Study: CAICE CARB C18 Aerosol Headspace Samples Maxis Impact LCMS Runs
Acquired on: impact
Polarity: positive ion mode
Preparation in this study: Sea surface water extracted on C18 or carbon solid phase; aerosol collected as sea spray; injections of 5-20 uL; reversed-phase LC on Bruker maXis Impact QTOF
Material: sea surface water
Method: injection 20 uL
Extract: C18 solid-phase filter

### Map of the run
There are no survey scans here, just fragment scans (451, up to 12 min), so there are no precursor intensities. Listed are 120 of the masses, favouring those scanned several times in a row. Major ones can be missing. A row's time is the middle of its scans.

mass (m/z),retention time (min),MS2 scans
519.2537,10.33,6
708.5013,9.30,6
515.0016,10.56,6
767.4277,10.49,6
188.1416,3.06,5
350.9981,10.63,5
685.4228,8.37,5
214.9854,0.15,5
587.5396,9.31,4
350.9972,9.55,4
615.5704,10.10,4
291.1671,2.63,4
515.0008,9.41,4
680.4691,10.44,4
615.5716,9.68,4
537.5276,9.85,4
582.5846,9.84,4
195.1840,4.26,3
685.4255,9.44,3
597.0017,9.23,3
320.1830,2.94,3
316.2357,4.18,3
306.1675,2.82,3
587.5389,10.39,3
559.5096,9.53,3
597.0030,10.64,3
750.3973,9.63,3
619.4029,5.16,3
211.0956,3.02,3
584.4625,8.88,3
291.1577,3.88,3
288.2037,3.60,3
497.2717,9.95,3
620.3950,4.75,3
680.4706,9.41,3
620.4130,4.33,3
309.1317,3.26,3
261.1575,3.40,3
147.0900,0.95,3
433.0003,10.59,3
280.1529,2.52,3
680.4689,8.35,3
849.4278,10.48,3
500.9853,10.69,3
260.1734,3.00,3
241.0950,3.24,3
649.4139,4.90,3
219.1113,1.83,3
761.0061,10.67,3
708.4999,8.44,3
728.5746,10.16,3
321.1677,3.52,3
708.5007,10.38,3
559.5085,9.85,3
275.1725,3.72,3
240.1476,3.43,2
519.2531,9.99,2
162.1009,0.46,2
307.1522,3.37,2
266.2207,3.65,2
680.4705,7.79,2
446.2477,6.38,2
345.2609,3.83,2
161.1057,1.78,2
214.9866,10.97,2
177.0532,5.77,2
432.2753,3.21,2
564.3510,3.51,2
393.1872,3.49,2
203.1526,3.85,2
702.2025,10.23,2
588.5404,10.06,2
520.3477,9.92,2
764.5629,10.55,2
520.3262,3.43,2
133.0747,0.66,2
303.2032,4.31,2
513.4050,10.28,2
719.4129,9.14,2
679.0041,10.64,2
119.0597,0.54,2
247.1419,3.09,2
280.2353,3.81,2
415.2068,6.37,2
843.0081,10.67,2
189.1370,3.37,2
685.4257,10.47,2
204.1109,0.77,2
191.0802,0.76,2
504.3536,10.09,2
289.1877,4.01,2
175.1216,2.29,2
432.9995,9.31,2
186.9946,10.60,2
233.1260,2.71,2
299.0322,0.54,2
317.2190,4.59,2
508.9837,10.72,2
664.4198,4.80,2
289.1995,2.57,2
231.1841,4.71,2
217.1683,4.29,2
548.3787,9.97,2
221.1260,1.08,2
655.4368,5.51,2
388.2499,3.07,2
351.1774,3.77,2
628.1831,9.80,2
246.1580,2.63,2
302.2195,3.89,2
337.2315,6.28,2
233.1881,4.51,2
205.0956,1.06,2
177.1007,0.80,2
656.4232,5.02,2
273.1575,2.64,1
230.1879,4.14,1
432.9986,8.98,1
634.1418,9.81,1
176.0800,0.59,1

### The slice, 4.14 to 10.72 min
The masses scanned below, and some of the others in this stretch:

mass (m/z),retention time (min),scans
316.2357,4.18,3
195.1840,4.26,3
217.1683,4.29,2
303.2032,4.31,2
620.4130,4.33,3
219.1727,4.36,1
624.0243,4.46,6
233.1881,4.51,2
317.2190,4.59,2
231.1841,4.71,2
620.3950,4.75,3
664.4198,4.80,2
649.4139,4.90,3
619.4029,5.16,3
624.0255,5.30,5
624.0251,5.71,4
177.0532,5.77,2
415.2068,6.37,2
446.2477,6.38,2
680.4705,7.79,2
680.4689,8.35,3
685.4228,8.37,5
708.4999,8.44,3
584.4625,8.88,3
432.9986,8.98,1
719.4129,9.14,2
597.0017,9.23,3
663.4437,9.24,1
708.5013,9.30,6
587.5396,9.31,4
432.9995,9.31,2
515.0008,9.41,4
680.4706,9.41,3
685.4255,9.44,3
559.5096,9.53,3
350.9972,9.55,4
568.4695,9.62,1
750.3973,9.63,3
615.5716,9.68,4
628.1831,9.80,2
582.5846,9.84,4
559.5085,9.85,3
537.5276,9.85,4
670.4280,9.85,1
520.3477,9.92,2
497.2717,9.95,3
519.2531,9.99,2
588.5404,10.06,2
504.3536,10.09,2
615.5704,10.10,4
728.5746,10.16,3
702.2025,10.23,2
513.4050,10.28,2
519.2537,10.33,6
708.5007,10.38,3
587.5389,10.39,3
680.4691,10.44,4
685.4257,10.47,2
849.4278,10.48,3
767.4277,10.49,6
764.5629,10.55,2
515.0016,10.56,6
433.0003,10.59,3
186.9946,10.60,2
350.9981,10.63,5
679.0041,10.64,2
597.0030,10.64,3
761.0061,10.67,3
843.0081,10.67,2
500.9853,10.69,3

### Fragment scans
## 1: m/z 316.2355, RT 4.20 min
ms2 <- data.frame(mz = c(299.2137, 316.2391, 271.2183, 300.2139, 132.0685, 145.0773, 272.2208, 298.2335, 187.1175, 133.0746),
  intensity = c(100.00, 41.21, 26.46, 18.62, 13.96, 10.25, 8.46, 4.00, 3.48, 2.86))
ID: Likely formula C19H29N3O ([M+H]+, ion C19H30N3O+).
Structure candidates for C19H29N3O [M+H]+, most likely first: NC(=O)CCCCCCCCCCCc1nc2ccccc2[nH]1 (in silico) 0.21; not listed 0.79
Assigned peaks: m/z 145.0773 C9H9N2+; m/z 271.2183 C18H27N2+; m/z 299.2137 C19H27N2O+; m/z 316.2391 precursor

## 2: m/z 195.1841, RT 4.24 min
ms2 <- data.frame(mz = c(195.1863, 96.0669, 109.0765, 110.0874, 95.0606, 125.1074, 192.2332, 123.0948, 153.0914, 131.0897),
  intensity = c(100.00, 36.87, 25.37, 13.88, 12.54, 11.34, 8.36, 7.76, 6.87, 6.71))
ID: Ion formula probably C12H23N2+.
Assigned peaks: m/z 95.0606 C5H7N2+; m/z 109.0765 C6H9N2+; m/z 125.1074 C7H13N2+; m/z 195.1863 precursor

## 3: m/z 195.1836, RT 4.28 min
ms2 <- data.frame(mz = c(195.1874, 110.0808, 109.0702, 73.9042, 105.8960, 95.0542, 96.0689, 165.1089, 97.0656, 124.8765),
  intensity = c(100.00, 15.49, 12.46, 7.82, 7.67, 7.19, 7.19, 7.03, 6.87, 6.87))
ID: Ion formula C12H23N2+; adduct and structure open. A better scan would help confirm this.

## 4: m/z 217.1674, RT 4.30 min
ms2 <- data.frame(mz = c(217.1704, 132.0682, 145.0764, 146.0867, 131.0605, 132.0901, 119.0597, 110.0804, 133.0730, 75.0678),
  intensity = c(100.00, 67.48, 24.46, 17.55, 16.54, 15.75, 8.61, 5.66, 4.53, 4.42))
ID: Tentatively 2-heptyl-1H-benzimidazole, CCCCCCCc1nc2ccccc2[nH]1 (C14H20N2, [M+H]+). Class: Benzimidazoles. A better scan would help confirm this.
Structure candidates for C14H20N2 [M+H]+, most likely first: 2-heptyl-1H-benzimidazole, CCCCCCCc1nc2ccccc2[nH]1 0.65; not listed 0.35
Assigned peaks: m/z 119.0597 C7H7N2+; m/z 131.0605 C8H7N2+; m/z 145.0764 C9H9N2+; m/z 217.1704 precursor

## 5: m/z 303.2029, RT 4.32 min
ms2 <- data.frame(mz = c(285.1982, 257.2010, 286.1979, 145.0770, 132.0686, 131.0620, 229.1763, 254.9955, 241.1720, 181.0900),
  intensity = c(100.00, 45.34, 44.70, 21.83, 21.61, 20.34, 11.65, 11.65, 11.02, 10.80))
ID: Likely formula C18H26N2O2 ([M+H]+, ion C18H27N2O2+). A better scan would help confirm this.
Structure candidates for C18H26N2O2 [M+H]+, most likely first: O=C(O)CCCCCCCCCCc1nc2ccccc2[nH]1 (in silico) 0.19; not listed 0.81
Assigned peaks: m/z 131.0620 C8H7N2+; m/z 145.0770 C9H9N2+; m/z 241.1720 C16H21N2+; m/z 257.2010 C17H25N2+; m/z 285.1982 C18H25N2O+

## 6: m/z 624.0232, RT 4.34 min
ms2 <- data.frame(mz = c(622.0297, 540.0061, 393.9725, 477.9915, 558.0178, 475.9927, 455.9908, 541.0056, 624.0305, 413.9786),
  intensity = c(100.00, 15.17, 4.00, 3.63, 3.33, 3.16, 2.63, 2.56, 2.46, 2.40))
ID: Reads as inorganic or metal-containing ion. A better scan would help confirm this.

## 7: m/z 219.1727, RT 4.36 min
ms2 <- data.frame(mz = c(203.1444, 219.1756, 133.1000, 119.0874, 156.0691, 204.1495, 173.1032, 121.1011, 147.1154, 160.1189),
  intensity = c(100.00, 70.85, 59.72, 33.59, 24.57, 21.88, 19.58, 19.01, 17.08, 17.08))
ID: Ion formula C15H23O+; adduct and structure open.
Assigned peaks: m/z 119.0874 C9H11+; m/z 121.1011 C9H13+; m/z 133.1000 C10H13+; m/z 147.1154 C11H15+; m/z 203.1444 C14H19O+; m/z 219.1756 precursor

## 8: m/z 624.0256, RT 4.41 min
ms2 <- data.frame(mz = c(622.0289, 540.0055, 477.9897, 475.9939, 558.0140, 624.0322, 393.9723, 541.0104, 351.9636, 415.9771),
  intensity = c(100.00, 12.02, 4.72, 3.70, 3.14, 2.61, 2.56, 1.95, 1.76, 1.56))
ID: Reads as inorganic or metal-containing ion. A better scan would help confirm this.

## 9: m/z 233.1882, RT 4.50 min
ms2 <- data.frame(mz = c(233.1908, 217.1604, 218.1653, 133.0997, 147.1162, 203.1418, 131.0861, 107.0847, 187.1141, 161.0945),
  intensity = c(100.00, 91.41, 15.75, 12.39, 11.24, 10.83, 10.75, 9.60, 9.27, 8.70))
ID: Ion formula probably C16H25O+.
Structure candidates for C16H24O [M+H]+, most likely first: 1-(2,6,6-Trimethyl-2-cyclohexen-1-yl)-1,6-heptadien-3-one, C=CCCC(=O)C=CC1C(C)=CCCC1(C)C 0.11; not listed 0.89
Assigned peaks: m/z 107.0847 C8H11+; m/z 131.0861 C10H11+; m/z 133.0997 C10H13+; m/z 147.1162 C11H15+; m/z 161.0945 C11H13O+; m/z 203.1418 C14H19O+; m/z 217.1604 C15H21O+; m/z 233.1908 precursor

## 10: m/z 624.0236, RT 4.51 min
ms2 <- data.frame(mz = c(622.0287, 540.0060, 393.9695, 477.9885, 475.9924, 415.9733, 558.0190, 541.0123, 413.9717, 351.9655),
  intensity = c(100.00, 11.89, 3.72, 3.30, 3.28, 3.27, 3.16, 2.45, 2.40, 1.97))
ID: Reads as inorganic or metal-containing ion. A better scan would help confirm this.

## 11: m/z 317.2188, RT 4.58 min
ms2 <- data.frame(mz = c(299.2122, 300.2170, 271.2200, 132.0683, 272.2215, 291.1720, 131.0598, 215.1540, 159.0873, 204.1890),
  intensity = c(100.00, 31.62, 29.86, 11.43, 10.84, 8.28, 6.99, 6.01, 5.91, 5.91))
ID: Likely formula C19H28N2O2 ([M+H]+, ion C19H29N2O2+).
Structure candidates for C19H28N2O2 [M+H]+, most likely first: O=C(O)CCCCCCCCCCCc1nc2ccccc2[nH]1 (in silico) 0.22; not listed 0.78
Assigned peaks: m/z 131.0598 C8H7N2+; m/z 215.1540 C14H19N2+; m/z 271.2200 C18H27N2+; m/z 299.2122 C19H27N2O+

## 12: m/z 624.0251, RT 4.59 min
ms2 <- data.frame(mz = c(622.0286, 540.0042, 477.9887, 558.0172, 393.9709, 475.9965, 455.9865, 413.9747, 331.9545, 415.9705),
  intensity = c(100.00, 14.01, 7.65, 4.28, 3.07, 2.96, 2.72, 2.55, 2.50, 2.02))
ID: Reads as inorganic or metal-containing ion. A better scan would help confirm this.

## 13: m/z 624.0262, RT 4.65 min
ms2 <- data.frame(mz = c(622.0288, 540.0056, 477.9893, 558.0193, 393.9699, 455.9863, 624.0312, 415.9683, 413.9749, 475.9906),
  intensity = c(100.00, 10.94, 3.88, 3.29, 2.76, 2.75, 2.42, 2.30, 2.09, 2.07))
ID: Reads as inorganic or metal-containing ion. A better scan would help confirm this.

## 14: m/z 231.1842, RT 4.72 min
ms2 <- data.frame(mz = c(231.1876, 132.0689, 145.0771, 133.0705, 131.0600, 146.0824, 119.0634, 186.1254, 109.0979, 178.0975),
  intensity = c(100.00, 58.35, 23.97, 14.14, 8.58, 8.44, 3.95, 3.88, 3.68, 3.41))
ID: Likely formula C15H22N2 ([M+H]+, ion C15H23N2+). A better scan would help confirm this.
Assigned peaks: m/z 131.0600 C8H7N2+; m/z 145.0771 C9H9N2+; m/z 231.1876 precursor

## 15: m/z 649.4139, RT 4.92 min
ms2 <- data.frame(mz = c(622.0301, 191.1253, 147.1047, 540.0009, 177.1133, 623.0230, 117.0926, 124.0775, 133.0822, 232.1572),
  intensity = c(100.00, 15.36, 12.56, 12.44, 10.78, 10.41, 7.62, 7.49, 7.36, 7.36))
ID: Fragments with one fitting formula: 124.0775 C7H10NO+, 117.0926 C6H13O2+.

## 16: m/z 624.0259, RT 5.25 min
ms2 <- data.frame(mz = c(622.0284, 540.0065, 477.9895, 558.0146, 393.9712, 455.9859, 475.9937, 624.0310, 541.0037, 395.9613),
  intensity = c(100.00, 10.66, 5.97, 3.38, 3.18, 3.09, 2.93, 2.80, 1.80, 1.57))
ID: Reads as inorganic or metal-containing ion. A better scan would help confirm this.

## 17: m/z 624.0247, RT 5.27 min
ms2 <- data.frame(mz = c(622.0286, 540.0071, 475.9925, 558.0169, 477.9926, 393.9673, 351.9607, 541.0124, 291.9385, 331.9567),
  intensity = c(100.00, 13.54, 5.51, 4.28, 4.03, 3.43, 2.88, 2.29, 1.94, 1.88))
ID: Reads as inorganic or metal-containing ion. A better scan would help confirm this.

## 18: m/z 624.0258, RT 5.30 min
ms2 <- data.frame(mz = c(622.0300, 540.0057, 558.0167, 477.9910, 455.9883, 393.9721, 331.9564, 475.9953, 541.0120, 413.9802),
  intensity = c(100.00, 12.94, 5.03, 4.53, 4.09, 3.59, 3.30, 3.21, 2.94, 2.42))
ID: Reads as inorganic or metal-containing ion. A better scan would help confirm this.

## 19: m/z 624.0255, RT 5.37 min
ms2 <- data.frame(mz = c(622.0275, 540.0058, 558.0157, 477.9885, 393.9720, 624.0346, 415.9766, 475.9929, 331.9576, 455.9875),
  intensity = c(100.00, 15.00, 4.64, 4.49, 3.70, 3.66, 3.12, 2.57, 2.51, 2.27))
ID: Reads as inorganic or metal-containing ion. A better scan would help confirm this.

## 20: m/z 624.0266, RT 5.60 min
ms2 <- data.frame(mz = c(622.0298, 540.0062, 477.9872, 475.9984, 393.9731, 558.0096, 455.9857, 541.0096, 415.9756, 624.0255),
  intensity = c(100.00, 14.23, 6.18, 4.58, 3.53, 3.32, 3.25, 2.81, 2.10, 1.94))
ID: Reads as inorganic or metal-containing ion. A better scan would help confirm this.

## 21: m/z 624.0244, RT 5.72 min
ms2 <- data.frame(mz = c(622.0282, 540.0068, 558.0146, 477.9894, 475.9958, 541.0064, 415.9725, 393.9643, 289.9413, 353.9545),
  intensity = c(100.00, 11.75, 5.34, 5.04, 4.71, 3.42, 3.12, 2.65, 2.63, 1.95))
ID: Reads as inorganic or metal-containing ion. A better scan would help confirm this.

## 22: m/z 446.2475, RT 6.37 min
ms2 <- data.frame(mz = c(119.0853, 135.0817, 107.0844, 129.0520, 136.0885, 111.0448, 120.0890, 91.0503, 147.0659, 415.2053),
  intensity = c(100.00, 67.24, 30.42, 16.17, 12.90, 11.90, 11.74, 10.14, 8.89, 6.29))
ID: Likely formula C25H32O6 ([M+NH4]+, ion C25H36NO6+). A better scan would help confirm this.
Structure candidates for C25H32O6 [M+NH4]+, most likely first: Cc1ccc(C2OC(C(O)CO)C3OC(c4ccc(C)c(C)c4)OC(C)C3O2)cc1C 0.10; Cc1ccc(C2OC3COC(c4ccc(C(C)C)cc4)OC3C(C(O)CO)O2)cc1C 0.07; Cc1ccc(C2OCC3OC(c4ccc(C(C)C)cc4)OC(C(O)CO)C3O2)cc1C 0.04; not listed 0.79
Assigned peaks: m/z 107.0844 C8H11+; m/z 111.0448 C6H7O2+; m/z 119.0853 C9H11+; m/z 135.0817 C9H11O+; m/z 147.0659 C6H11O4+

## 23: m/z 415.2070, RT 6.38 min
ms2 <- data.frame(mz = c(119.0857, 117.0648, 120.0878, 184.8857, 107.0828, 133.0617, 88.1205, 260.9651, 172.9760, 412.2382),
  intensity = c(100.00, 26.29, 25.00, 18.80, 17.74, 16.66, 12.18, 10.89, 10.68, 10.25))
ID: Ion formula C22H32NaO6+; adduct and structure open.
Assigned peaks: m/z 119.0857 C9H11+; m/z 133.0617 C7H10NaO+

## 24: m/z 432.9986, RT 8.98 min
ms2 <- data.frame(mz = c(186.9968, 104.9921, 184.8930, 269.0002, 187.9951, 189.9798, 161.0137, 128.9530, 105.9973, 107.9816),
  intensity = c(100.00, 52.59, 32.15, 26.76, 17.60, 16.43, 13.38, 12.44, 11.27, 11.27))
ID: Reads as salt cluster ion (C10H15O10Na6+). A better scan would help confirm this.

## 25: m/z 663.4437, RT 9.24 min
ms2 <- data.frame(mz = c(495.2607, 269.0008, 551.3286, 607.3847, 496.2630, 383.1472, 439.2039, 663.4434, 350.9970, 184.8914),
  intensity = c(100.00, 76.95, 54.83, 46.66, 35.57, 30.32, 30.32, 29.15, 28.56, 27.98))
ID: Ion formula probably C42H64O4P+. A better scan would help confirm this.

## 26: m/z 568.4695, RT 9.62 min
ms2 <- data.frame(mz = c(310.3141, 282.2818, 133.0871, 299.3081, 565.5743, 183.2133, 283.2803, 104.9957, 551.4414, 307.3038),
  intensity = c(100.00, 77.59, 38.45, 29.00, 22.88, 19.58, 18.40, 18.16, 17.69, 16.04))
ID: Losses from the precursor: NH3 to 551.4414.

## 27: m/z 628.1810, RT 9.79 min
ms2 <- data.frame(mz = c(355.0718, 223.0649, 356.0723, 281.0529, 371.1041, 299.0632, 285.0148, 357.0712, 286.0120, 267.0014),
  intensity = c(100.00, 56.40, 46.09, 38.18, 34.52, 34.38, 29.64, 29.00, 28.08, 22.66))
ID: Level 4: C27H34NO16+.

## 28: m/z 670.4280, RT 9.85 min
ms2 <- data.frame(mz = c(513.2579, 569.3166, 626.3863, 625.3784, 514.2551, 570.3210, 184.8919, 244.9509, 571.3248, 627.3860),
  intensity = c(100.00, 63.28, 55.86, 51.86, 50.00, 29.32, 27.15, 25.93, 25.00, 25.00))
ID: Losses from the precursor: C2H7N to 625.3784.

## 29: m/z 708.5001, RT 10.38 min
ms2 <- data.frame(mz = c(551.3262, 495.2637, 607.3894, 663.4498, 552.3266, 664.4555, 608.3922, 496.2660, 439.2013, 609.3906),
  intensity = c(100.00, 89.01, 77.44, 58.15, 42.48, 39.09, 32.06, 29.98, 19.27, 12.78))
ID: Losses from the precursor: C2H7N to 663.4498. Ranked ion formulas (unconfirmed): C40H70NO9+ 0.20.

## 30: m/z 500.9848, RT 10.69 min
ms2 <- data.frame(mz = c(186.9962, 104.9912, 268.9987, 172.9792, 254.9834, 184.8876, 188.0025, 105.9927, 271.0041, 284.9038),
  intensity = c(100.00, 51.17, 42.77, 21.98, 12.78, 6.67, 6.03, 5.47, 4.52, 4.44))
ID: Ranked ion formulas (unconfirmed): C17H23BrKN2O4S2+ 0.34.

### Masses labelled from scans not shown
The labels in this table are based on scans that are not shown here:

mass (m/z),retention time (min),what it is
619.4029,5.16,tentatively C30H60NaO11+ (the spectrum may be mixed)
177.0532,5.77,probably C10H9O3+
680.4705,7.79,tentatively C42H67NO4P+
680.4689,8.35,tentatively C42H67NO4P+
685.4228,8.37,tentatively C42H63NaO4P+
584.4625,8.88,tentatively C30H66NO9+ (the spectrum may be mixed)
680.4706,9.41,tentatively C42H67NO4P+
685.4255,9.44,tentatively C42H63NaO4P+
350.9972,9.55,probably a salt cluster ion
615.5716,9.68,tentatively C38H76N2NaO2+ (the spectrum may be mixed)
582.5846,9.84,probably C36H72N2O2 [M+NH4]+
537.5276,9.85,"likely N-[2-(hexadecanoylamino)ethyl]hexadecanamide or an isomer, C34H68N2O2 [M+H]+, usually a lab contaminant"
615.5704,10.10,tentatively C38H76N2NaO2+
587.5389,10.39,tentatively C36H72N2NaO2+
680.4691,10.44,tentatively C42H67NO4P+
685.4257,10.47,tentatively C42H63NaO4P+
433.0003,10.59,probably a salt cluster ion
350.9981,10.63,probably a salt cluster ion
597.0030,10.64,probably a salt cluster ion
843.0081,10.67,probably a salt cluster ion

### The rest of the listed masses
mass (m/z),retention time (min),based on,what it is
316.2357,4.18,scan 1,probably C19H29N3O [M+H]+
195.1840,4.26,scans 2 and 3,tentatively C12H23N2+
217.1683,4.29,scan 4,"tentatively 2-heptyl-1H-benzimidazole, C14H20N2 [M+H]+"
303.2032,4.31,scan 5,probably C18H26N2O2 [M+H]+
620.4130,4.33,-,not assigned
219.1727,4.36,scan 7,C15H23O+
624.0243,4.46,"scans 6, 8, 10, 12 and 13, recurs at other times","probably an inorganic or metal-containing ion (perhaps background, or a peak's tail)"
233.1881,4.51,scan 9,tentatively C16H25O+
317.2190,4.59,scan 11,probably C19H28N2O2 [M+H]+
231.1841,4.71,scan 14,probably C15H22N2 [M+H]+
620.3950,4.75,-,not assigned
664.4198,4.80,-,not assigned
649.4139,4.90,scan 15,not assigned
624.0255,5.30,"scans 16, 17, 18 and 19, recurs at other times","probably an inorganic or metal-containing ion (perhaps background, or a peak's tail)"
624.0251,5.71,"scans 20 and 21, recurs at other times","probably an inorganic or metal-containing ion (perhaps background, or a peak's tail)"
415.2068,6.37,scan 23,C22H32NaO6+
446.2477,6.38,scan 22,probably C25H32O6 [M+NH4]+
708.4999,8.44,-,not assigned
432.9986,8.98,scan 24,probably a salt cluster ion
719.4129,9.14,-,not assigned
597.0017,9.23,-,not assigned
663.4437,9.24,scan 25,tentatively C42H64O4P+
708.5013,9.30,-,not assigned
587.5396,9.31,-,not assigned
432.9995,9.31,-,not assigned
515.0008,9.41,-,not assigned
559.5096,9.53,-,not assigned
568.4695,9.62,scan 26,not assigned
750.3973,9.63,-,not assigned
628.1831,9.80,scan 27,C27H34NO16+
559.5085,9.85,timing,"probably [M+Na]+ of the molecule that gives 537.5276 (likely N-[2-(hexadecanoylamino)ethyl]hexadecanamide or an isomer), usually a lab contaminant"
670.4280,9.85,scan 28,not assigned
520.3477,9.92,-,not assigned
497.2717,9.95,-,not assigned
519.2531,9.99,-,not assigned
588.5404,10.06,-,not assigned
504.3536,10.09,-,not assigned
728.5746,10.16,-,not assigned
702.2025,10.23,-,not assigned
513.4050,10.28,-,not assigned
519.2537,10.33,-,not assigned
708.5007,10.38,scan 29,not assigned
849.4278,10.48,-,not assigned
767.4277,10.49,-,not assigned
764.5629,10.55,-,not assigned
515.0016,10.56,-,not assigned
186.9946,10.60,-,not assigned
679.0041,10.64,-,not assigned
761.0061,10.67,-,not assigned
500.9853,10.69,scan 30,not assigned

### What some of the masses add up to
- At 9.85 min, 2 masses probably come from one molecule, likely N-[2-(hexadecanoylamino)ethyl]hexadecanamide or an isomer (C34H68N2O2), usually a lab contaminant: 537.5276 [M+H]+ and 559.5085 [M+Na]+.